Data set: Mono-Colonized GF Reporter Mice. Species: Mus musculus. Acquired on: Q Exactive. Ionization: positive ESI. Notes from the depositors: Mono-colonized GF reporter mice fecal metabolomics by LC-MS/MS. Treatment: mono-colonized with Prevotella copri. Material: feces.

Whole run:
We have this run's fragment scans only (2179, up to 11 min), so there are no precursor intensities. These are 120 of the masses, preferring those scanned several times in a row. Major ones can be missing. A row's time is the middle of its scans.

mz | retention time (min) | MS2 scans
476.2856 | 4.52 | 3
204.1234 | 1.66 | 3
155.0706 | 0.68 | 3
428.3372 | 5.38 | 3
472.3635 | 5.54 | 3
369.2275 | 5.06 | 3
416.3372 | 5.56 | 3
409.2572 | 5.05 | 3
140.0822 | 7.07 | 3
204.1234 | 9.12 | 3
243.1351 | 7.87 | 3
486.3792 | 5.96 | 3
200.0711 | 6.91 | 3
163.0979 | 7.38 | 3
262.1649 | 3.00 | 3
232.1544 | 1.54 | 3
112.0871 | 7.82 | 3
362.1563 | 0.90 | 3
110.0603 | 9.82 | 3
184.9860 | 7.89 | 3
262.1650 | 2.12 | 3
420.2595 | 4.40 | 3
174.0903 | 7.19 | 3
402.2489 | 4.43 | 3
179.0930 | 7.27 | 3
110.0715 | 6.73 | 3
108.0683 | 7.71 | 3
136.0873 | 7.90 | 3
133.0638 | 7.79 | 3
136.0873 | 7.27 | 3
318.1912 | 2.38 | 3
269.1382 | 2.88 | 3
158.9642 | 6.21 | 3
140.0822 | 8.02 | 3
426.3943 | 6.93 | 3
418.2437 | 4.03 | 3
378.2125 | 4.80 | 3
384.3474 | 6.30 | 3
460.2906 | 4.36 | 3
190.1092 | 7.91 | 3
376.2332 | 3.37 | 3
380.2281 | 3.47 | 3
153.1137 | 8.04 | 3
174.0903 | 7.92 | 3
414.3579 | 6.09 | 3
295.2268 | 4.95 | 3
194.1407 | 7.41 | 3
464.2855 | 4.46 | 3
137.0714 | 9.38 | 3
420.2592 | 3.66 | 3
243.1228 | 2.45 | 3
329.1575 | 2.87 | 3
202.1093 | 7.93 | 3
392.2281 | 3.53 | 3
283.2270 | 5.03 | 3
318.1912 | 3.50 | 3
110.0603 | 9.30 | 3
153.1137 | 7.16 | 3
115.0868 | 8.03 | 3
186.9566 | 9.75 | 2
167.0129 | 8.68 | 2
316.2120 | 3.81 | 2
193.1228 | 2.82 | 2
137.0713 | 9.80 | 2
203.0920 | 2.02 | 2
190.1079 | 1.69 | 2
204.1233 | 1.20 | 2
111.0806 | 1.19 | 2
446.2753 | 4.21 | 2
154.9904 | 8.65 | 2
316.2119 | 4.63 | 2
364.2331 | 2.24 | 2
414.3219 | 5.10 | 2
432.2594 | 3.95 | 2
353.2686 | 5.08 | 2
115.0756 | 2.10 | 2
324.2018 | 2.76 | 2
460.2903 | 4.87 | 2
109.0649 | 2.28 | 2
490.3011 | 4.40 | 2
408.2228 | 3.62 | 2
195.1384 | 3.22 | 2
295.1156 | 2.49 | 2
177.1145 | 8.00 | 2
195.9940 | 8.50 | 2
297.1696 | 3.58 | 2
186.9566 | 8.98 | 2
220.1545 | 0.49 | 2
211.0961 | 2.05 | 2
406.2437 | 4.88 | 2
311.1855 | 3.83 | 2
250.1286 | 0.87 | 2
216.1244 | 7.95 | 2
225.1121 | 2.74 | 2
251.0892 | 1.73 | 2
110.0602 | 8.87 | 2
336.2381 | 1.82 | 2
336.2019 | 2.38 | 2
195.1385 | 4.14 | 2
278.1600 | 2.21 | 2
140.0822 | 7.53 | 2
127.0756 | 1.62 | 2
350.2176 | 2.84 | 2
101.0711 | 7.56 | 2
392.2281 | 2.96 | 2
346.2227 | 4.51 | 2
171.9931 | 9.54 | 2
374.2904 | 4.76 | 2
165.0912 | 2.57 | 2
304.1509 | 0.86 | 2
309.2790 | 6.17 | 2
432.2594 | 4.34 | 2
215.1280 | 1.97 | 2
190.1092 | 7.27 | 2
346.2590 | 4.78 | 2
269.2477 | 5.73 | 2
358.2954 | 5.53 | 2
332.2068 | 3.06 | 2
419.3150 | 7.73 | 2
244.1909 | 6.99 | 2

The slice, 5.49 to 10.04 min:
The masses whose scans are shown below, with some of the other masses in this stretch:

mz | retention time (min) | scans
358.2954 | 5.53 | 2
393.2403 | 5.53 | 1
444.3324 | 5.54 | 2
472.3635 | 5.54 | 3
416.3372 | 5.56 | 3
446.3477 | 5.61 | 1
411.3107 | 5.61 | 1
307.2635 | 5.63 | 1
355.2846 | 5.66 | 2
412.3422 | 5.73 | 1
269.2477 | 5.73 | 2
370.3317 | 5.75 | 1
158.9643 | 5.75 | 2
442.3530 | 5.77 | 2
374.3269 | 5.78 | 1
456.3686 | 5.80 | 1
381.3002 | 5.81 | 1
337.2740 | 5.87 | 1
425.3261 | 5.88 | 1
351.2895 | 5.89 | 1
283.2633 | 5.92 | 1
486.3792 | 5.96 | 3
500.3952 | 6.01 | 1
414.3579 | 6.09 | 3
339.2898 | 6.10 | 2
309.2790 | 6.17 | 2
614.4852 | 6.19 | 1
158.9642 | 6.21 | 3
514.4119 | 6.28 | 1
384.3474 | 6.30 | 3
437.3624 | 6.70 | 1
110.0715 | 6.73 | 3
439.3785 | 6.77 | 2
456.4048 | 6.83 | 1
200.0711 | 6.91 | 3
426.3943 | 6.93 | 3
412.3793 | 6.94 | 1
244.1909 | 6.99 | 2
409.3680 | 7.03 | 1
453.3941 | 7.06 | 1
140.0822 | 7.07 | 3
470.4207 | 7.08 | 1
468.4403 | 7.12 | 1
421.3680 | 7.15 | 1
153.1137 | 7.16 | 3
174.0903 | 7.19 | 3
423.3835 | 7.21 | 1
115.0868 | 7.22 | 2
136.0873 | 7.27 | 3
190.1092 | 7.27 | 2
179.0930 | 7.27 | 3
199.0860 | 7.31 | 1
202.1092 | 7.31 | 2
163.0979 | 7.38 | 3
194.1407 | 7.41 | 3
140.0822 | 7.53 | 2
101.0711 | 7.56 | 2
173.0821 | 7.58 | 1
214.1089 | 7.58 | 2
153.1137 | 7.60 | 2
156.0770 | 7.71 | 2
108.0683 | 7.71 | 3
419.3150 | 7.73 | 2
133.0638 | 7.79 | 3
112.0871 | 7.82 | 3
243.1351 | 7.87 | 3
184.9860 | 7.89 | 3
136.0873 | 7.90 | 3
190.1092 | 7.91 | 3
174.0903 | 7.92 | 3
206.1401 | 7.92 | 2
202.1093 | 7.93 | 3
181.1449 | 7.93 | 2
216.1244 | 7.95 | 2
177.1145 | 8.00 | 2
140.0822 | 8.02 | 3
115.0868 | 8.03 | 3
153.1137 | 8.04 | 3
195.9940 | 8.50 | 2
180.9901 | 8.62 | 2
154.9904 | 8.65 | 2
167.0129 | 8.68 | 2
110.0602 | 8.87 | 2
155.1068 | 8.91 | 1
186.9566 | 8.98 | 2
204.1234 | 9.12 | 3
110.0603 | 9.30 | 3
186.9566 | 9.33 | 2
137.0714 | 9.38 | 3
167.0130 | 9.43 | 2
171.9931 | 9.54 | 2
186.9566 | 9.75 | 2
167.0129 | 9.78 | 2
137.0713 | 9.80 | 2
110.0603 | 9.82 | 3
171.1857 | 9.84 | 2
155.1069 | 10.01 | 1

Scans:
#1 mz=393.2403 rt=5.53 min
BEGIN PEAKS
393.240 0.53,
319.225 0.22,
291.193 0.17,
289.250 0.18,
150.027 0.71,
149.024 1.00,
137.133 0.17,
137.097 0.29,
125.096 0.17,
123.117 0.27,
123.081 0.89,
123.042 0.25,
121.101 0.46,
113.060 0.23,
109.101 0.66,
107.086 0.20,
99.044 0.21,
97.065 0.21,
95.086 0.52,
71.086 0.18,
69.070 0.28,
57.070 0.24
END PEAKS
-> Best ion formula, uncertain: C21H38KO4+. This ion alone may not settle the call.
Annotated peaks:
- 393.240 = C21H38KO4+ precursor
- 137.133 = C10H17+
- 123.117 = C9H15+
- 113.060 = C6H9O2+
- 109.101 = C8H13+
- 107.086 = C8H11+
- 99.044 = C5H7O2+
- 97.065 = C6H9O+
- 95.086 = C7H11+
- 71.086 = C5H11+
- 69.070 = C5H9+
- 57.070 = C4H9+

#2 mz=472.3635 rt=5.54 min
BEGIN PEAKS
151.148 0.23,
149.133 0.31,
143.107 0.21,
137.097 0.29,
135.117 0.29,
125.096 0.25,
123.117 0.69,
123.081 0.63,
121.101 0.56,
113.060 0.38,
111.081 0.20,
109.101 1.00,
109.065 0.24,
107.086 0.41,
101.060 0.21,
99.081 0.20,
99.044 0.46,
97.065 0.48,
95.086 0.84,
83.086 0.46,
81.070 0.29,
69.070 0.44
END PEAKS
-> Composition C26H50NO6+; not identified further.
Annotated peaks:
- 151.148 = C11H19+
- 149.133 = C11H17+
- 143.107 = C8H15O2+
- 135.117 = C10H15+
- 123.117 = C9H15+
- 113.060 = C6H9O2+
- 111.081 = C7H11O+
- 109.101 = C8H13+
- 109.065 = C7H9O+
- 107.086 = C8H11+
- 101.060 = C5H9O2+
- 99.081 = C6H11O+
- 99.044 = C5H7O2+
- 97.065 = C6H9O+
- 95.086 = C7H11+
- 83.086 = C6H11+
- 81.070 = C6H9+
- 69.070 = C5H9+

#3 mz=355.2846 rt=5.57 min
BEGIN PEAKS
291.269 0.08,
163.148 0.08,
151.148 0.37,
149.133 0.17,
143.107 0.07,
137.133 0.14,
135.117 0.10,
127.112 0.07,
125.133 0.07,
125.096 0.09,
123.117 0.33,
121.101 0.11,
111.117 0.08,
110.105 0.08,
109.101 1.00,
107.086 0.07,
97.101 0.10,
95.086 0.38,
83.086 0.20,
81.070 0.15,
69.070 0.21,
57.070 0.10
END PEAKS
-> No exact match. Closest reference: MG 16:1 ([M+H-H2O]+ 311.2581), shifted by +44.0262 (+C2H4O). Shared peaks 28, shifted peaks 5. That gives C21H39O4+. The scaffold is a hypothesis.
Annotated peaks:
- 163.148 = C12H19+
- 151.148 = C11H19+
- 149.133 = C11H17+
- 143.107 = C8H15O2+
- 137.133 = C10H17+
- 135.117 = C10H15+
- 127.112 = C8H15O+
- 125.133 = C9H17+
- 123.117 = C9H15+
- 111.117 = C8H15+
- 109.101 = C8H13+
- 107.086 = C8H11+
- 97.101 = C7H13+
- 95.086 = C7H11+
- 83.086 = C6H11+
- 81.070 = C6H9+
- 69.070 = C5H9+
- 57.070 = C4H9+

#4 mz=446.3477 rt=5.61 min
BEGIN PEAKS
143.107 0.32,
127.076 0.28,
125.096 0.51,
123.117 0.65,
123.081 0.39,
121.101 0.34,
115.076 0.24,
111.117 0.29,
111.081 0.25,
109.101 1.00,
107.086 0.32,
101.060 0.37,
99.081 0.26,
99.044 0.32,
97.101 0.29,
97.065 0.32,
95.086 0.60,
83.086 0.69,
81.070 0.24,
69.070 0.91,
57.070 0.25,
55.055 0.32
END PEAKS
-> Ion C24H48NO6+, likely [M+NH4]+ of C24H44O6; structure open.
Annotated peaks:
- 143.107 = C8H15O2+
- 127.076 = C7H11O2+
- 123.117 = C9H15+
- 115.076 = C6H11O2+
- 111.117 = C8H15+
- 111.081 = C7H11O+
- 109.101 = C8H13+
- 107.086 = C8H11+
- 101.060 = C5H9O2+
- 99.081 = C6H11O+
- 99.044 = C5H7O2+
- 97.101 = C7H13+
- 97.065 = C6H9O+
- 95.086 = C7H11+
- 83.086 = C6H11+
- 81.070 = C6H9+
- 69.070 = C5H9+
- 57.070 = C4H9+
- 55.055 = C4H7+

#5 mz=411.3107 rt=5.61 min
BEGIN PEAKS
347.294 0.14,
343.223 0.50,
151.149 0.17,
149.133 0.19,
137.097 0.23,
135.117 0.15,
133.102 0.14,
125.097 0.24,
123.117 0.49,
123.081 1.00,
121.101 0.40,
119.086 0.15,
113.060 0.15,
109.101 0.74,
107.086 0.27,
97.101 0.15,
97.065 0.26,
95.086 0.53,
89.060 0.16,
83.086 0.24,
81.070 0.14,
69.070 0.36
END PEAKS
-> Comes out with scan 4, and together they fit one molecule, C24H44O6, as [M+NH4]+ there and [M+H-H2O]+ here. The ion is then C24H43O5+.
Annotated peaks:
- 347.294 = C23H39O2+ (loss of CH2O2 + H2O)
- 151.149 = C11H19+
- 149.133 = C11H17+
- 135.117 = C10H15+
- 133.102 = C10H13+
- 123.117 = C9H15+
- 119.086 = C9H11+
- 113.060 = C6H9O2+
- 109.101 = C8H13+
- 107.086 = C8H11+
- 97.101 = C7H13+
- 97.065 = C6H9O+
- 95.086 = C7H11+
- 83.086 = C6H11+
- 81.070 = C6H9+
- 69.070 = C5H9+

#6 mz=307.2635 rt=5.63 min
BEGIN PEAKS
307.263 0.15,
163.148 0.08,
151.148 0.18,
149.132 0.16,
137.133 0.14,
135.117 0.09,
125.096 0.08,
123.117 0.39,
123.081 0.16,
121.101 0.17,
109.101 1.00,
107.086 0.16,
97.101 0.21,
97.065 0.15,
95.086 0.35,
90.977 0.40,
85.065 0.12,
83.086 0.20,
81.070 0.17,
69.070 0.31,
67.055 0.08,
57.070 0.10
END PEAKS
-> Composition C20H35O2+; not identified further.
Annotated peaks:
- 307.263 = C20H35O2+ precursor
- 163.148 = C12H19+
- 151.148 = C11H19+
- 149.132 = C11H17+
- 137.133 = C10H17+
- 135.117 = C10H15+
- 123.117 = C9H15+
- 109.101 = C8H13+
- 107.086 = C8H11+
- 97.101 = C7H13+
- 97.065 = C6H9O+
- 95.086 = C7H11+
- 85.065 = C5H9O+
- 83.086 = C6H11+
- 81.070 = C6H9+
- 69.070 = C5H9+
- 67.055 = C5H7+
- 57.070 = C4H9+

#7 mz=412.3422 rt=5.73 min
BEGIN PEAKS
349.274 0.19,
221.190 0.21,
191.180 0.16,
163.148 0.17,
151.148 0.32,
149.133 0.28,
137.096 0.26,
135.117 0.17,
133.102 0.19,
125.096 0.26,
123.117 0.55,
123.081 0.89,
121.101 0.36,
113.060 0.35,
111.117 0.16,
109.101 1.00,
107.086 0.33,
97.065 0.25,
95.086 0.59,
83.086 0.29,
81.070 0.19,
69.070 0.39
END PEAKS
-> Composition C24H46NO4+; not identified further. Likely class: Prenol lipids.
Annotated peaks:
- 349.274 = C22H37O3+
- 221.190 = C15H25O+
- 191.180 = C14H23+
- 163.148 = C12H19+
- 151.148 = C11H19+
- 149.133 = C11H17+
- 135.117 = C10H15+
- 133.102 = C10H13+
- 123.117 = C9H15+
- 113.060 = C6H9O2+
- 111.117 = C8H15+
- 109.101 = C8H13+
- 107.086 = C8H11+
- 97.065 = C6H9O+
- 95.086 = C7H11+
- 83.086 = C6H11+
- 81.070 = C6H9+
- 69.070 = C5H9+

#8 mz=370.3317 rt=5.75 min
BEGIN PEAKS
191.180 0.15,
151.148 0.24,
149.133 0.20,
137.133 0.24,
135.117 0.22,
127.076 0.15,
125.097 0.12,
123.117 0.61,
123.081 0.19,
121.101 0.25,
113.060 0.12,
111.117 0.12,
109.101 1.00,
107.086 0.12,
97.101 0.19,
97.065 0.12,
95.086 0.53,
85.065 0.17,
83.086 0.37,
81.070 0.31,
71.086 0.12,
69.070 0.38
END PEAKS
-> Ion C22H44NO3+, likely [M+NH4]+ of C22H40O3; structure open.
Annotated peaks:
- 191.180 = C14H23+
- 151.148 = C11H19+
- 149.133 = C11H17+
- 137.133 = C10H17+
- 135.117 = C10H15+
- 127.076 = C7H11O2+
- 123.117 = C9H15+
- 113.060 = C6H9O2+
- 111.117 = C8H15+
- 109.101 = C8H13+
- 107.086 = C8H11+
- 97.101 = C7H13+
- 97.065 = C6H9O+
- 95.086 = C7H11+
- 85.065 = C5H9O+
- 83.086 = C6H11+
- 81.070 = C6H9+
- 71.086 = C5H11+
- 69.070 = C5H9+

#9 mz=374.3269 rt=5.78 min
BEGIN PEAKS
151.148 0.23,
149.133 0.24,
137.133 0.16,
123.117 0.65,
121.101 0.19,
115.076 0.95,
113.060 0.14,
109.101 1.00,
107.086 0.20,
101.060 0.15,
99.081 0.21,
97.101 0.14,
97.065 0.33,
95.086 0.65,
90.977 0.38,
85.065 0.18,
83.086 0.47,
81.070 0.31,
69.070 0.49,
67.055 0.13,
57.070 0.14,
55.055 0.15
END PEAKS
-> Ion C21H44NO4+, likely [M+NH4]+ of C21H40O4; structure open.
Annotated peaks:
- 151.148 = C11H19+
- 149.133 = C11H17+
- 137.133 = C10H17+
- 123.117 = C9H15+
- 115.076 = C6H11O2+
- 113.060 = C6H9O2+
- 109.101 = C8H13+
- 107.086 = C8H11+
- 101.060 = C5H9O2+
- 99.081 = C6H11O+
- 97.101 = C7H13+
- 97.065 = C6H9O+
- 95.086 = C7H11+
- 85.065 = C5H9O+
- 83.086 = C6H11+
- 81.070 = C6H9+
- 69.070 = C5H9+
- 67.055 = C5H7+
- 57.070 = C4H9+
- 55.055 = C4H7+

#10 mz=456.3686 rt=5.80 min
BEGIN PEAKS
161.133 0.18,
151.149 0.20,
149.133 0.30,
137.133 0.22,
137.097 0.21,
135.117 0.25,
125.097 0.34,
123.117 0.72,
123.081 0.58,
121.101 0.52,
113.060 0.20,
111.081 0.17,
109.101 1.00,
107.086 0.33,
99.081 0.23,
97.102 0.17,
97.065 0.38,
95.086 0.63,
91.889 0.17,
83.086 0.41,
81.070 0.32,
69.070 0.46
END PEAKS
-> Composition C26H50NO5+; not identified further.
Annotated peaks:
- 161.133 = C12H17+
- 151.149 = C11H19+
- 149.133 = C11H17+
- 137.133 = C10H17+
- 135.117 = C10H15+
- 123.117 = C9H15+
- 113.060 = C6H9O2+
- 111.081 = C7H11O+
- 109.101 = C8H13+
- 107.086 = C8H11+
- 99.081 = C6H11O+
- 97.102 = C7H13+
- 97.065 = C6H9O+
- 95.086 = C7H11+
- 83.086 = C6H11+
- 81.070 = C6H9+
- 69.070 = C5H9+

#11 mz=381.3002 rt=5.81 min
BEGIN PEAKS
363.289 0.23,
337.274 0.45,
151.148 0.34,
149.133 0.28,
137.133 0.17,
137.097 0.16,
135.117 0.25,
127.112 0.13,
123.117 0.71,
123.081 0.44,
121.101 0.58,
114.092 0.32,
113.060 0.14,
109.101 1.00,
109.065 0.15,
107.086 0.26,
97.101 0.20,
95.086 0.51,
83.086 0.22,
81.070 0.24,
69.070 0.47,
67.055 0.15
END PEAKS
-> Composition C23H41O4+; not identified further.
Annotated peaks:
- 363.289 = C23H39O3+ (loss of H2O)
- 337.274 = C21H37O3+ (loss of C2H4O)
- 151.148 = C11H19+
- 149.133 = C11H17+
- 137.133 = C10H17+
- 135.117 = C10H15+
- 127.112 = C8H15O+
- 123.117 = C9H15+
- 113.060 = C6H9O2+
- 109.101 = C8H13+
- 109.065 = C7H9O+
- 107.086 = C8H11+
- 97.101 = C7H13+
- 95.086 = C7H11+
- 83.086 = C6H11+
- 81.070 = C6H9+
- 69.070 = C5H9+
- 67.055 = C5H7+

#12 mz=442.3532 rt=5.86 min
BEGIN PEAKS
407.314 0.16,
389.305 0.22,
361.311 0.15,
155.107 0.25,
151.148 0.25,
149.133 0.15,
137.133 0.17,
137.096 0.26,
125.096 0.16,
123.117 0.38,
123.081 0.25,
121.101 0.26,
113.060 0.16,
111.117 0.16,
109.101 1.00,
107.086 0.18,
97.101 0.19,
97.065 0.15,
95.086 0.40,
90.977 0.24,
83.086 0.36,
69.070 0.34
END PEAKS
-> Ion C25H48NO5+, likely [M+NH4]+ of C25H44O5; structure open.
Annotated peaks:
- 389.305 = C25H41O3+ (loss of 2 H2O + NH3)
- 361.311 = C24H41O2+
- 155.107 = C9H15O2+
- 151.148 = C11H19+
- 149.133 = C11H17+
- 137.133 = C10H17+
- 123.117 = C9H15+
- 113.060 = C6H9O2+
- 111.117 = C8H15+
- 109.101 = C8H13+
- 107.086 = C8H11+
- 97.101 = C7H13+
- 97.065 = C6H9O+
- 95.086 = C7H11+
- 83.086 = C6H11+
- 69.070 = C5H9+

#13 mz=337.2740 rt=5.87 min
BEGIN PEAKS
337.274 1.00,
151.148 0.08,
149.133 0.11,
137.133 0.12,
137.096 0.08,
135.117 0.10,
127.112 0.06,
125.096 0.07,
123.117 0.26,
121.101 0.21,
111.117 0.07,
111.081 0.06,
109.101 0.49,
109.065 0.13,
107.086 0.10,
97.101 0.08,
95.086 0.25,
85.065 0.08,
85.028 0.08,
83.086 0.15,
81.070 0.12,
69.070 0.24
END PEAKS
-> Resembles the [M+H-H2O]+ spectrum of FA 18:1;O methyl ester (m/z 295.2632); the precursor differs by +C2H2O. 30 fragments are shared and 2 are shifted. Ion formula C21H37O3+. The link is tentative.
Annotated peaks:
- 337.274 = C21H37O3+ precursor
- 151.148 = C11H19+
- 149.133 = C11H17+
- 137.133 = C10H17+
- 135.117 = C10H15+
- 127.112 = C8H15O+
- 123.117 = C9H15+
- 111.117 = C8H15+
- 111.081 = C7H11O+
- 109.101 = C8H13+
- 109.065 = C7H9O+
- 107.086 = C8H11+
- 97.101 = C7H13+
- 95.086 = C7H11+
- 83.086 = C6H11+
- 81.070 = C6H9+
- 69.070 = C5H9+

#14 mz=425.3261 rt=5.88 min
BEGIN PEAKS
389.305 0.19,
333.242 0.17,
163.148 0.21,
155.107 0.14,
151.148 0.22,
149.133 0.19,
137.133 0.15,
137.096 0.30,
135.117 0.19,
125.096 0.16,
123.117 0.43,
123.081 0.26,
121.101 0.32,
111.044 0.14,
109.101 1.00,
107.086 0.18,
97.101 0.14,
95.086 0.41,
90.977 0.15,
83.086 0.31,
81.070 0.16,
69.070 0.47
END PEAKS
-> Ion C25H45O5+, likely [M+H]+ of C25H44O5; structure open.
Annotated peaks:
- 389.305 = C25H41O3+ (loss of 2 H2O)
- 163.148 = C12H19+
- 155.107 = C9H15O2+
- 151.148 = C11H19+
- 149.133 = C11H17+
- 137.133 = C10H17+
- 135.117 = C10H15+
- 123.117 = C9H15+
- 111.044 = C6H7O2+
- 109.101 = C8H13+
- 107.086 = C8H11+
- 97.101 = C7H13+
- 95.086 = C7H11+
- 83.086 = C6H11+
- 81.070 = C6H9+
- 69.070 = C5H9+

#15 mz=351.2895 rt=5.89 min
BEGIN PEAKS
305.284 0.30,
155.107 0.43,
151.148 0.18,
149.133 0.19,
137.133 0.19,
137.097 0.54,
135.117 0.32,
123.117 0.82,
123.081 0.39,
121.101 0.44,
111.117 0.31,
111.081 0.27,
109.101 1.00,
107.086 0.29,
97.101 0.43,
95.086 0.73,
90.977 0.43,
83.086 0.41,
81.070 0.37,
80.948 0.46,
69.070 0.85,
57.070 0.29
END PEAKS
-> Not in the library, but it fragments like FA 18:2 offset by +70.0419 = +C4H6O. 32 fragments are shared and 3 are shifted. Ion C22H39O3+, neutral C22H38O3. Treat the relationship as a lead only.
Annotated peaks:
- 151.148 = C11H19+
- 149.133 = C11H17+
- 137.133 = C10H17+
- 135.117 = C10H15+
- 123.117 = C9H15+
- 111.117 = C8H15+
- 111.081 = C7H11O+
- 109.101 = C8H13+
- 107.086 = C8H11+
- 97.101 = C7H13+
- 95.086 = C7H11+
- 83.086 = C6H11+
- 81.070 = C6H9+
- 69.070 = C5H9+
- 57.070 = C4H9+

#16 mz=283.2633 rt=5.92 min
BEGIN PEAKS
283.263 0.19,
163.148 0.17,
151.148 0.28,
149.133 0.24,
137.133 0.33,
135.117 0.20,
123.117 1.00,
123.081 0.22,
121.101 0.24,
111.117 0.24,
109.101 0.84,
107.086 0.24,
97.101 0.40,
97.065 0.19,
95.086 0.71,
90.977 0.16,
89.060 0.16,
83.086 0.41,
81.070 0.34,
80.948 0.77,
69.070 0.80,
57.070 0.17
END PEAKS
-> Ion C18H35O2+, likely [M+H]+ of C18H34O2; structure open.
Annotated peaks:
- 283.263 = C18H35O2+ precursor
- 151.148 = C11H19+
- 149.133 = C11H17+
- 137.133 = C10H17+
- 135.117 = C10H15+
- 123.117 = C9H15+
- 111.117 = C8H15+
- 109.101 = C8H13+
- 107.086 = C8H11+
- 97.101 = C7H13+
- 97.065 = C6H9O+
- 95.086 = C7H11+
- 83.086 = C6H11+
- 81.070 = C6H9+
- 69.070 = C5H9+
- 57.070 = C4H9+

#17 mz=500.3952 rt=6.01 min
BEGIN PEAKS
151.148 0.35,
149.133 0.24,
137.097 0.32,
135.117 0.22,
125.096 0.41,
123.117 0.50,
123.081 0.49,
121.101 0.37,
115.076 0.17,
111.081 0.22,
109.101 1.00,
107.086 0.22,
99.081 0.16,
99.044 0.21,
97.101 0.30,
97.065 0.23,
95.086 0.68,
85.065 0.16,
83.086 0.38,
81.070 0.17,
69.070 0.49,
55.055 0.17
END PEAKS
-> Best ion formula, uncertain: C28H54NO6+. This spectrum alone may not be enough to confirm it.
Annotated peaks:
- 151.148 = C11H19+
- 149.133 = C11H17+
- 135.117 = C10H15+
- 123.117 = C9H15+
- 115.076 = C6H11O2+
- 111.081 = C7H11O+
- 109.101 = C8H13+
- 107.086 = C8H11+
- 99.081 = C6H11O+
- 99.044 = C5H7O2+
- 97.101 = C7H13+
- 97.065 = C6H9O+
- 95.086 = C7H11+
- 85.065 = C5H9O+
- 83.086 = C6H11+
- 81.070 = C6H9+
- 69.070 = C5H9+
- 55.055 = C4H7+

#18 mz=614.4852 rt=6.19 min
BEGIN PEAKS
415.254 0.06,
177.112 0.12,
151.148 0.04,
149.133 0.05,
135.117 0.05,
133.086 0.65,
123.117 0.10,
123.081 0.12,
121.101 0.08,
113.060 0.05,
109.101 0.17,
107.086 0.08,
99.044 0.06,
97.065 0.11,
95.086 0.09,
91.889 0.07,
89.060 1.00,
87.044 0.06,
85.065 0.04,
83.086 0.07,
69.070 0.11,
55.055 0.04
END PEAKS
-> Best ion formula, uncertain: C31H68NO10+.
Structure candidates for C31H64O10 [M+NH4]+, most likely first:
- CCCCCCCCCCCCCOCCOCCOCCOCCOCCOCCOCCOCCOCCO, p=0.24
- none of these, p=0.76
Annotated peaks:
- 415.254 = C18H39O10+
- 177.112 = C8H17O4+
- 151.148 = C11H19+
- 149.133 = C11H17+
- 135.117 = C10H15+
- 133.086 = C6H13O3+
- 123.117 = C9H15+
- 113.060 = C6H9O2+
- 109.101 = C8H13+
- 107.086 = C8H11+
- 99.044 = C5H7O2+
- 97.065 = C6H9O+
- 95.086 = C7H11+
- 89.060 = C4H9O2+
- 87.044 = C4H7O2+
- 85.065 = C5H9O+
- 83.086 = C6H11+
- 69.070 = C5H9+
- 55.055 = C4H7+

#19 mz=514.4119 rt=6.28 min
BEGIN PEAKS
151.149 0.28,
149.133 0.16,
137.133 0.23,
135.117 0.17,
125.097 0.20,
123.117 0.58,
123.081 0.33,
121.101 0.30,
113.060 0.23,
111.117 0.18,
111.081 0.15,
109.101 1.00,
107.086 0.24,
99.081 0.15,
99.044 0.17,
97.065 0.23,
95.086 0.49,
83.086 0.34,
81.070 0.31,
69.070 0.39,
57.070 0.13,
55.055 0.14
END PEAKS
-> Ion C29H56NO6+, likely [M+NH4]+ of C29H52O6; structure open.
Annotated peaks:
- 151.149 = C11H19+
- 149.133 = C11H17+
- 137.133 = C10H17+
- 135.117 = C10H15+
- 123.117 = C9H15+
- 113.060 = C6H9O2+
- 111.117 = C8H15+
- 111.081 = C7H11O+
- 109.101 = C8H13+
- 107.086 = C8H11+
- 99.081 = C6H11O+
- 99.044 = C5H7O2+
- 97.065 = C6H9O+
- 95.086 = C7H11+
- 83.086 = C6H11+
- 81.070 = C6H9+
- 69.070 = C5H9+
- 57.070 = C4H9+
- 55.055 = C4H7+

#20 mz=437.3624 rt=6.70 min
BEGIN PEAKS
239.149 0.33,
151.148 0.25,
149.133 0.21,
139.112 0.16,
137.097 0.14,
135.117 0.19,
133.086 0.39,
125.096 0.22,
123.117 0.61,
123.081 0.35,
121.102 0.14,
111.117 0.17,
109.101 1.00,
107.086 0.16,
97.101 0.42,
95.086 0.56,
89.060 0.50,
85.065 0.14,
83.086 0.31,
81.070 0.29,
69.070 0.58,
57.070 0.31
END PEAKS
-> Best ion formula, uncertain: C27H49O4+.
Annotated peaks:
- 151.148 = C11H19+
- 149.133 = C11H17+
- 139.112 = C9H15O+
- 135.117 = C10H15+
- 123.117 = C9H15+
- 111.117 = C8H15+
- 109.101 = C8H13+
- 107.086 = C8H11+
- 97.101 = C7H13+
- 95.086 = C7H11+
- 85.065 = C5H9O+
- 83.086 = C6H11+
- 81.070 = C6H9+
- 69.070 = C5H9+
- 57.070 = C4H9+

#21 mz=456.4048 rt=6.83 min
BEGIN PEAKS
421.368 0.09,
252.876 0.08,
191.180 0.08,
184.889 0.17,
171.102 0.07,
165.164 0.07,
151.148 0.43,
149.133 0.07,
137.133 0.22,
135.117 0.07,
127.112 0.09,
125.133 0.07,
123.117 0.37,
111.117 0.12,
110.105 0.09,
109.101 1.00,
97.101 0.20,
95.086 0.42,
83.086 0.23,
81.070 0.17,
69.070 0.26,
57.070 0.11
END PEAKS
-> Ion C27H54NO4+, likely [M+NH4]+ of C27H50O4; structure open.
Annotated peaks:
- 421.368 = C27H49O3+ (loss of H2O + NH3)
- 191.180 = C14H23+
- 171.102 = C9H15O3+
- 165.164 = C12H21+
- 151.148 = C11H19+
- 149.133 = C11H17+
- 137.133 = C10H17+
- 135.117 = C10H15+
- 127.112 = C8H15O+
- 125.133 = C9H17+
- 123.117 = C9H15+
- 111.117 = C8H15+
- 109.101 = C8H13+
- 97.101 = C7H13+
- 95.086 = C7H11+
- 83.086 = C6H11+
- 81.070 = C6H9+
- 69.070 = C5H9+
- 57.070 = C4H9+

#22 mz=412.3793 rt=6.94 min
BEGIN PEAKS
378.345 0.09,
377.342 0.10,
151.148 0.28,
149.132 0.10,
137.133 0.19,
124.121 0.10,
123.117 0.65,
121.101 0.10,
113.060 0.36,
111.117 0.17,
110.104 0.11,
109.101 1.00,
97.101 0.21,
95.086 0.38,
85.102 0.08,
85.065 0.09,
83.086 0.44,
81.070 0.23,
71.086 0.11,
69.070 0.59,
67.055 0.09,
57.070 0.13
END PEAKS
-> Level 4: C25H49NO3 | [M+H]+.
Annotated peaks:
- 377.342 = C25H45O2+ (loss of H2O + NH3)
- 151.148 = C11H19+
- 149.132 = C11H17+
- 137.133 = C10H17+
- 123.117 = C9H15+
- 113.060 = C6H9O2+
- 111.117 = C8H15+
- 109.101 = C8H13+
- 97.101 = C7H13+
- 95.086 = C7H11+
- 85.102 = C6H13+
- 85.065 = C5H9O+
- 83.086 = C6H11+
- 81.070 = C6H9+
- 71.086 = C5H11+
- 69.070 = C5H9+
- 67.055 = C5H7+
- 57.070 = C4H9+

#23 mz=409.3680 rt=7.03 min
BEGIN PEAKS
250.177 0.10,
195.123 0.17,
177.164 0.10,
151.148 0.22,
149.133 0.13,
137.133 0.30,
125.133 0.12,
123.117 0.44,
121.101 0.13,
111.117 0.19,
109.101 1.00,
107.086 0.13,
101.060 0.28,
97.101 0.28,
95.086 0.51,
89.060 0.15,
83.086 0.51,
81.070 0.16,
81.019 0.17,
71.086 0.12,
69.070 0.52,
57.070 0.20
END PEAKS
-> Ion C26H49O3+, likely [M+H]+ of C26H48O3; structure open.
Structure candidates for C26H48O3 [M+H]+, most likely first:
- CCC(C)CC(=O)OCCC(C)CCC1C(C)(O)CCC2C(C)(C)CCCC21C, p=0.15
- none of these, p=0.85
Annotated peaks:
- 177.164 = C13H21+
- 151.148 = C11H19+
- 149.133 = C11H17+
- 137.133 = C10H17+
- 125.133 = C9H17+
- 123.117 = C9H15+
- 111.117 = C8H15+
- 109.101 = C8H13+
- 107.086 = C8H11+
- 101.060 = C5H9O2+
- 97.101 = C7H13+
- 95.086 = C7H11+
- 83.086 = C6H11+
- 81.070 = C6H9+
- 71.086 = C5H11+
- 69.070 = C5H9+
- 57.070 = C4H9+

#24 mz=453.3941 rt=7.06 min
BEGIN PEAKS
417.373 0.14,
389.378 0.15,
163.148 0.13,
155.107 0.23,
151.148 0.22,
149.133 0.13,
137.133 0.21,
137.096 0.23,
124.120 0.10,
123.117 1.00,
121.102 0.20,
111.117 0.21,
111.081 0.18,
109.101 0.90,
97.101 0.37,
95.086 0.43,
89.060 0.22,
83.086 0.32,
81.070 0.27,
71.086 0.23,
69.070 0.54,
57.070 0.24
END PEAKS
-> Ion C28H53O4+, likely [M+H]+ of C28H52O4; structure open.
Annotated peaks:
- 417.373 = C28H49O2+ (loss of 2 H2O)
- 389.378 = C27H49O+ (loss of CH2O2 + H2O)
- 163.148 = C12H19+
- 155.107 = C9H15O2+
- 151.148 = C11H19+
- 149.133 = C11H17+
- 137.133 = C10H17+
- 123.117 = C9H15+
- 111.117 = C8H15+
- 111.081 = C7H11O+
- 109.101 = C8H13+
- 97.101 = C7H13+
- 95.086 = C7H11+
- 83.086 = C6H11+
- 81.070 = C6H9+
- 71.086 = C5H11+
- 69.070 = C5H9+
- 57.070 = C4H9+

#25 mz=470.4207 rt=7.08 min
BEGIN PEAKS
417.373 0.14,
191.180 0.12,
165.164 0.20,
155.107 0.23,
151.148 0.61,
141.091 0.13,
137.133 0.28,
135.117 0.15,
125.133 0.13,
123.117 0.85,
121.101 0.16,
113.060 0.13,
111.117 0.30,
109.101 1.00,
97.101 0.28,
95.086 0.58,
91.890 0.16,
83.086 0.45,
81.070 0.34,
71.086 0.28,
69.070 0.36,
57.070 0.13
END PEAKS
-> Appears at about the same time as scan 24, and the two masses fit one molecule, C28H52O4, as [M+H]+ there and [M+NH4]+ here. So this ion is probably C28H56NO4+.
Annotated peaks:
- 417.373 = C28H49O2+ (loss of 2 H2O + NH3)
- 191.180 = C14H23+
- 165.164 = C12H21+
- 155.107 = C9H15O2+
- 151.148 = C11H19+
- 141.091 = C8H13O2+
- 137.133 = C10H17+
- 135.117 = C10H15+
- 125.133 = C9H17+
- 123.117 = C9H15+
- 113.060 = C6H9O2+
- 111.117 = C8H15+
- 109.101 = C8H13+
- 97.101 = C7H13+
- 95.086 = C7H11+
- 83.086 = C6H11+
- 81.070 = C6H9+
- 71.086 = C5H11+
- 69.070 = C5H9+
- 57.070 = C4H9+

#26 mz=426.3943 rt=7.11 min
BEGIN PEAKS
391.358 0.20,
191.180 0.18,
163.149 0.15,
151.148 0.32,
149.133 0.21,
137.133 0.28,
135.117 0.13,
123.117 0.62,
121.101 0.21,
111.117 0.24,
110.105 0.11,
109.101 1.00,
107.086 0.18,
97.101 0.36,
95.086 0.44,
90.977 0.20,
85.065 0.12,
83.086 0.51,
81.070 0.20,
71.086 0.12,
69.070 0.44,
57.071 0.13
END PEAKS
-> Ion C26H52NO3+, likely [M+NH4]+ of C26H48O3; structure open.
Annotated peaks:
- 391.358 = C26H47O2+ (loss of H2O + NH3)
- 191.180 = C14H23+
- 163.149 = C12H19+
- 151.148 = C11H19+
- 149.133 = C11H17+
- 137.133 = C10H17+
- 135.117 = C10H15+
- 123.117 = C9H15+
- 111.117 = C8H15+
- 109.101 = C8H13+
- 107.086 = C8H11+
- 97.101 = C7H13+
- 95.086 = C7H11+
- 85.065 = C5H9O+
- 83.086 = C6H11+
- 81.070 = C6H9+
- 71.086 = C5H11+
- 69.070 = C5H9+
- 57.071 = C4H9+

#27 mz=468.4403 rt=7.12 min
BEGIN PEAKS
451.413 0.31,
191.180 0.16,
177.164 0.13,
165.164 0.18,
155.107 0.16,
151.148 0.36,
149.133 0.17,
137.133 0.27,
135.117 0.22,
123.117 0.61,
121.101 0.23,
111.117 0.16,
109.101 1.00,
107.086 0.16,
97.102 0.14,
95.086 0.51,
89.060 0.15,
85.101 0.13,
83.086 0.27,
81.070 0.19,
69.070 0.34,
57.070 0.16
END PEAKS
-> Ion C29H58NO3+, likely [M+NH4]+ of C29H54O3; structure open.
Annotated peaks:
- 191.180 = C14H23+
- 177.164 = C13H21+
- 165.164 = C12H21+
- 155.107 = C9H15O2+
- 151.148 = C11H19+
- 149.133 = C11H17+
- 137.133 = C10H17+
- 135.117 = C10H15+
- 123.117 = C9H15+
- 111.117 = C8H15+
- 109.101 = C8H13+
- 107.086 = C8H11+
- 97.102 = C7H13+
- 95.086 = C7H11+
- 85.101 = C6H13+
- 83.086 = C6H11+
- 81.070 = C6H9+
- 69.070 = C5H9+
- 57.070 = C4H9+

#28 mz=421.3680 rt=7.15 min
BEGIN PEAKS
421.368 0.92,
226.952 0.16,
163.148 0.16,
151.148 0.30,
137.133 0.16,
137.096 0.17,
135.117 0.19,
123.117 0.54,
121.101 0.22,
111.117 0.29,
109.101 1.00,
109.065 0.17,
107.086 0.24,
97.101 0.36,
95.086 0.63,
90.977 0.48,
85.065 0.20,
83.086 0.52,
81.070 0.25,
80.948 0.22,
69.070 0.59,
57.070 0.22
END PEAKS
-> Composition C27H49O3+; not identified further.
Annotated peaks:
- 421.368 = C27H49O3+ precursor
- 163.148 = C12H19+
- 151.148 = C11H19+
- 137.133 = C10H17+
- 135.117 = C10H15+
- 123.117 = C9H15+
- 111.117 = C8H15+
- 109.101 = C8H13+
- 109.065 = C7H9O+
- 107.086 = C8H11+
- 97.101 = C7H13+
- 95.086 = C7H11+
- 85.065 = C5H9O+
- 83.086 = C6H11+
- 81.070 = C6H9+
- 69.070 = C5H9+
- 57.070 = C4H9+

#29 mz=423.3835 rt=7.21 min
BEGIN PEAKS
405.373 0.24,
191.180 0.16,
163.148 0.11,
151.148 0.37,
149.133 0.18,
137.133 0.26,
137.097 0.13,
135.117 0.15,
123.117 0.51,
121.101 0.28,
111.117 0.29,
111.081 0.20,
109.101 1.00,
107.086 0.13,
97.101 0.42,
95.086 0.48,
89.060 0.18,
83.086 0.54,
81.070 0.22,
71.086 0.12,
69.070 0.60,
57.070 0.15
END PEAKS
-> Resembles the [M+H-H2O]+ spectrum of MG 18:1 (m/z 339.2894); the precursor differs by +C6H12. 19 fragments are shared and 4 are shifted. That gives C27H51O3+. Treat the relationship as a lead only.
Annotated peaks:
- 405.373 = C27H49O2+ (loss of H2O)
- 191.180 = C14H23+
- 163.148 = C12H19+
- 151.148 = C11H19+
- 149.133 = C11H17+
- 137.133 = C10H17+
- 135.117 = C10H15+
- 123.117 = C9H15+
- 111.117 = C8H15+
- 111.081 = C7H11O+
- 109.101 = C8H13+
- 107.086 = C8H11+
- 97.101 = C7H13+
- 95.086 = C7H11+
- 83.086 = C6H11+
- 81.070 = C6H9+
- 71.086 = C5H11+
- 69.070 = C5H9+
- 57.070 = C4H9+

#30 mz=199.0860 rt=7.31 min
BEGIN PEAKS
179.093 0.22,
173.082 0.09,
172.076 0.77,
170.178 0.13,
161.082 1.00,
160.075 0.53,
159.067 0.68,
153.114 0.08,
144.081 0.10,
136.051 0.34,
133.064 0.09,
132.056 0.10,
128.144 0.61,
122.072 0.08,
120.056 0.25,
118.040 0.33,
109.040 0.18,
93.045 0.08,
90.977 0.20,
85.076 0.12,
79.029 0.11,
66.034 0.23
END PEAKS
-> Mass differences fit HCN to 172.076. Fragments with one fitting formula: 159.067 C8H7N4+, 144.081 C10H10N+, 132.056 C7H6N3+, 122.072 C6H8N3+, 109.040 C5H5N2O+, 93.045 C5H5N2+, 85.076 C4H9N2+, 79.029 C4H3N2+, 66.034 C4H4N+.

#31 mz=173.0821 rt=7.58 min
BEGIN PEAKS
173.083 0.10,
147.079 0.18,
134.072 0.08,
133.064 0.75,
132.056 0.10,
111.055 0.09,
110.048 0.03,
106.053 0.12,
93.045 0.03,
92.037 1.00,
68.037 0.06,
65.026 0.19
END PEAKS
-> Best ion formula, uncertain: C9H9N4+. May be an in-source fragment.
Annotated peaks:
- 173.083 = C9H9N4+ precursor
- 147.079 = C8H9N3+•
- 134.072 = C7H8N3+ (loss of C2HN)
- 133.064 = C7H7N3+•
- 132.056 = C7H6N3+ (loss of C2H3N)
- 106.053 = C6H6N2+•
- 92.037 = C5H4N2+•
- 65.026 = C4H3N+•

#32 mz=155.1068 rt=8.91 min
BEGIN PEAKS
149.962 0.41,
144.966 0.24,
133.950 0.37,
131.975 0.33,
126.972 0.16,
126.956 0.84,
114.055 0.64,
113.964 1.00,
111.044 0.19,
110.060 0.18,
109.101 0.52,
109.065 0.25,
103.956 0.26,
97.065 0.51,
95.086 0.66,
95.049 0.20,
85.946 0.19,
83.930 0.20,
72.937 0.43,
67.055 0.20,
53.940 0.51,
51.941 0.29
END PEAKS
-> Ion C9H15O2+, likely [M+H]+ of C9H14O2; structure open. Much of the strong signal is not assigned to this ion.

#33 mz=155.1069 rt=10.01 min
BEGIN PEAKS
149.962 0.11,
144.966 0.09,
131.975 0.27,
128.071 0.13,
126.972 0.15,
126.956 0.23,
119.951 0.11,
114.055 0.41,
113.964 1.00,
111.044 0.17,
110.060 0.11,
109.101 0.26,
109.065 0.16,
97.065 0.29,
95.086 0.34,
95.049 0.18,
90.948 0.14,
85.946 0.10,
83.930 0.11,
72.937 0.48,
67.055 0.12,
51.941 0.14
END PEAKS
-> Ion C9H15O2+, likely [M+H]+ of C9H14O2; structure open. Much of the strong signal is not assigned to this ion.

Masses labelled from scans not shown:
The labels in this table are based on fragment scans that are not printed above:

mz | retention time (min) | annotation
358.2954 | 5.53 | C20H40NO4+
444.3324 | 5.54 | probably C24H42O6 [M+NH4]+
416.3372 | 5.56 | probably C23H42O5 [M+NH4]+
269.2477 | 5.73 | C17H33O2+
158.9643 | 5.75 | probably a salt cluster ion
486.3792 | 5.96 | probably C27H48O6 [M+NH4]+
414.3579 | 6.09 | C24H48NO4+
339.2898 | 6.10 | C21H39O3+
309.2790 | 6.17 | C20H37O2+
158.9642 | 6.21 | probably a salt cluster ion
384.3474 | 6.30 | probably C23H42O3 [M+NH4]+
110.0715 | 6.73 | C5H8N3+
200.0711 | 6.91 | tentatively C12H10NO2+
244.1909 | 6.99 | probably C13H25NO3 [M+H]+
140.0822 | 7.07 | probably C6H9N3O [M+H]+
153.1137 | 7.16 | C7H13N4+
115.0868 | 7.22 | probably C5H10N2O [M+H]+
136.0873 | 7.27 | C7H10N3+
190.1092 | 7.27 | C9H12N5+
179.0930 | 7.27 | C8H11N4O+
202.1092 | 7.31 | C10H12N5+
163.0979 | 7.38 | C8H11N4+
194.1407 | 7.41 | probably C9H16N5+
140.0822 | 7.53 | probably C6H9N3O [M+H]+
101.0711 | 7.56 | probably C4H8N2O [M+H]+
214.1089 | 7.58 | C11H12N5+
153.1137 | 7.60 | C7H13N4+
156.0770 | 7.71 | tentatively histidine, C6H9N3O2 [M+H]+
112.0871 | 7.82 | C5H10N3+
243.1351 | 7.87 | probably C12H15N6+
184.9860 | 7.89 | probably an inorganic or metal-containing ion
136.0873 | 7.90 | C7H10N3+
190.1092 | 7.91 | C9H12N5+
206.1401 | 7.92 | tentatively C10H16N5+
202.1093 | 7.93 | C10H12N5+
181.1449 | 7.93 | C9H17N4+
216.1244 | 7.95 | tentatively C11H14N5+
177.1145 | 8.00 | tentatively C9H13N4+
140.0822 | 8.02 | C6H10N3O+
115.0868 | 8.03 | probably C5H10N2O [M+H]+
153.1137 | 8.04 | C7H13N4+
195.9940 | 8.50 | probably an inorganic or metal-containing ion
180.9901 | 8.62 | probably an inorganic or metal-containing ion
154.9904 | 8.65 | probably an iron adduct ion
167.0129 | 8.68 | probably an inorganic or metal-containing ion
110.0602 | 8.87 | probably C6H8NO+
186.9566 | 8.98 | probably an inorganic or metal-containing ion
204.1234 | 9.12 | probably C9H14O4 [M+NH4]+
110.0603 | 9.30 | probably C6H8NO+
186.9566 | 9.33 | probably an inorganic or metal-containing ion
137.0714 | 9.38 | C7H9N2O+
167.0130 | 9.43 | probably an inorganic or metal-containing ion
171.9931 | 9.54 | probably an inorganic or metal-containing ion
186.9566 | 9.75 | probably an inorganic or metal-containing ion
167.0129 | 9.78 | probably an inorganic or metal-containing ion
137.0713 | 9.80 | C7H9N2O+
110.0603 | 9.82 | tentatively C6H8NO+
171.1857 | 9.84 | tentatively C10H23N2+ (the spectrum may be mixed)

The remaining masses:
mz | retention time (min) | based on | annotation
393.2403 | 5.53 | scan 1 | tentatively C21H38KO4+
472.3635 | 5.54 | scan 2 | C26H50NO6+
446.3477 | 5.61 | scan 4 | probably C24H44O6 [M+NH4]+
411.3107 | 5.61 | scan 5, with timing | probably [M+H-H2O]+ of the molecule that gives 446.3477 (C24H44O6)
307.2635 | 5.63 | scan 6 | C20H35O2+
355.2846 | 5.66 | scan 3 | C21H39O4+
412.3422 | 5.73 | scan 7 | C24H46NO4+
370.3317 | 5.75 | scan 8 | probably C22H40O3 [M+NH4]+
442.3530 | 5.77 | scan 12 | probably C25H44O5 [M+NH4]+
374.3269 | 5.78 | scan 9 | probably C21H40O4 [M+NH4]+
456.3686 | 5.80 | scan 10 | C26H50NO5+
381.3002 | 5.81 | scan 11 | C23H41O4+
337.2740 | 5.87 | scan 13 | C21H37O3+
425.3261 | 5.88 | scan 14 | probably C25H44O5 [M+H]+
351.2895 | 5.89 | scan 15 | C22H39O3+
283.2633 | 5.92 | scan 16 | probably C18H34O2 [M+H]+
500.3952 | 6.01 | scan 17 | tentatively C28H54NO6+
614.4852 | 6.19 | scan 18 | tentatively C31H68NO10+
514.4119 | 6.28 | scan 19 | probably C29H52O6 [M+NH4]+
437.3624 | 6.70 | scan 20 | tentatively C27H49O4+
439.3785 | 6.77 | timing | probably [M+H]+ of the molecule that gives 456.4048 (C27H50O4)
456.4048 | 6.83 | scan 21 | probably C27H50O4 [M+NH4]+
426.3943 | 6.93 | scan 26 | probably C26H48O3 [M+NH4]+
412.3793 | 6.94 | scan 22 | probably C25H49NO3 [M+H]+
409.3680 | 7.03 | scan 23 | probably C26H48O3 [M+H]+
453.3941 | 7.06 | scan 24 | probably C28H52O4 [M+H]+
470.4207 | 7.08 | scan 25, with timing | probably [M+NH4]+ of the molecule that gives 453.3941 (C28H52O4)
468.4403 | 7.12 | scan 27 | probably C29H54O3 [M+NH4]+
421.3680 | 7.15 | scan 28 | C27H49O3+
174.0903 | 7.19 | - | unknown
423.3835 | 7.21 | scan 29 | C27H51O3+
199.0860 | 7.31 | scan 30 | unknown
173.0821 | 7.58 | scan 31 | tentatively C9H9N4+
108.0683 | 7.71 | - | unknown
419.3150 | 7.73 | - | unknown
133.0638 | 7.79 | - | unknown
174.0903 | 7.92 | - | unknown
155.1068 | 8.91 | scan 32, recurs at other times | probably C9H14O2 [M+H]+ (the spectrum may be mixed) (perhaps background, or a peak's tail)
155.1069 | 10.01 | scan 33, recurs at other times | probably C9H14O2 [M+H]+ (the spectrum may be mixed) (perhaps background, or a peak's tail)

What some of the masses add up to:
- At 5.61 min, 2 masses probably come from one molecule, C24H44O6: 446.3477 [M+NH4]+ and 411.3107 [M+H-H2O]+.
- At 6.83 min, 2 masses probably come from one molecule, C27H50O4: 456.4048 [M+NH4]+ and 439.3785 [M+H]+.
- At 7.06 min, 2 masses probably come from one molecule, C28H52O4: 453.3941 [M+H]+ and 470.4207 [M+NH4]+.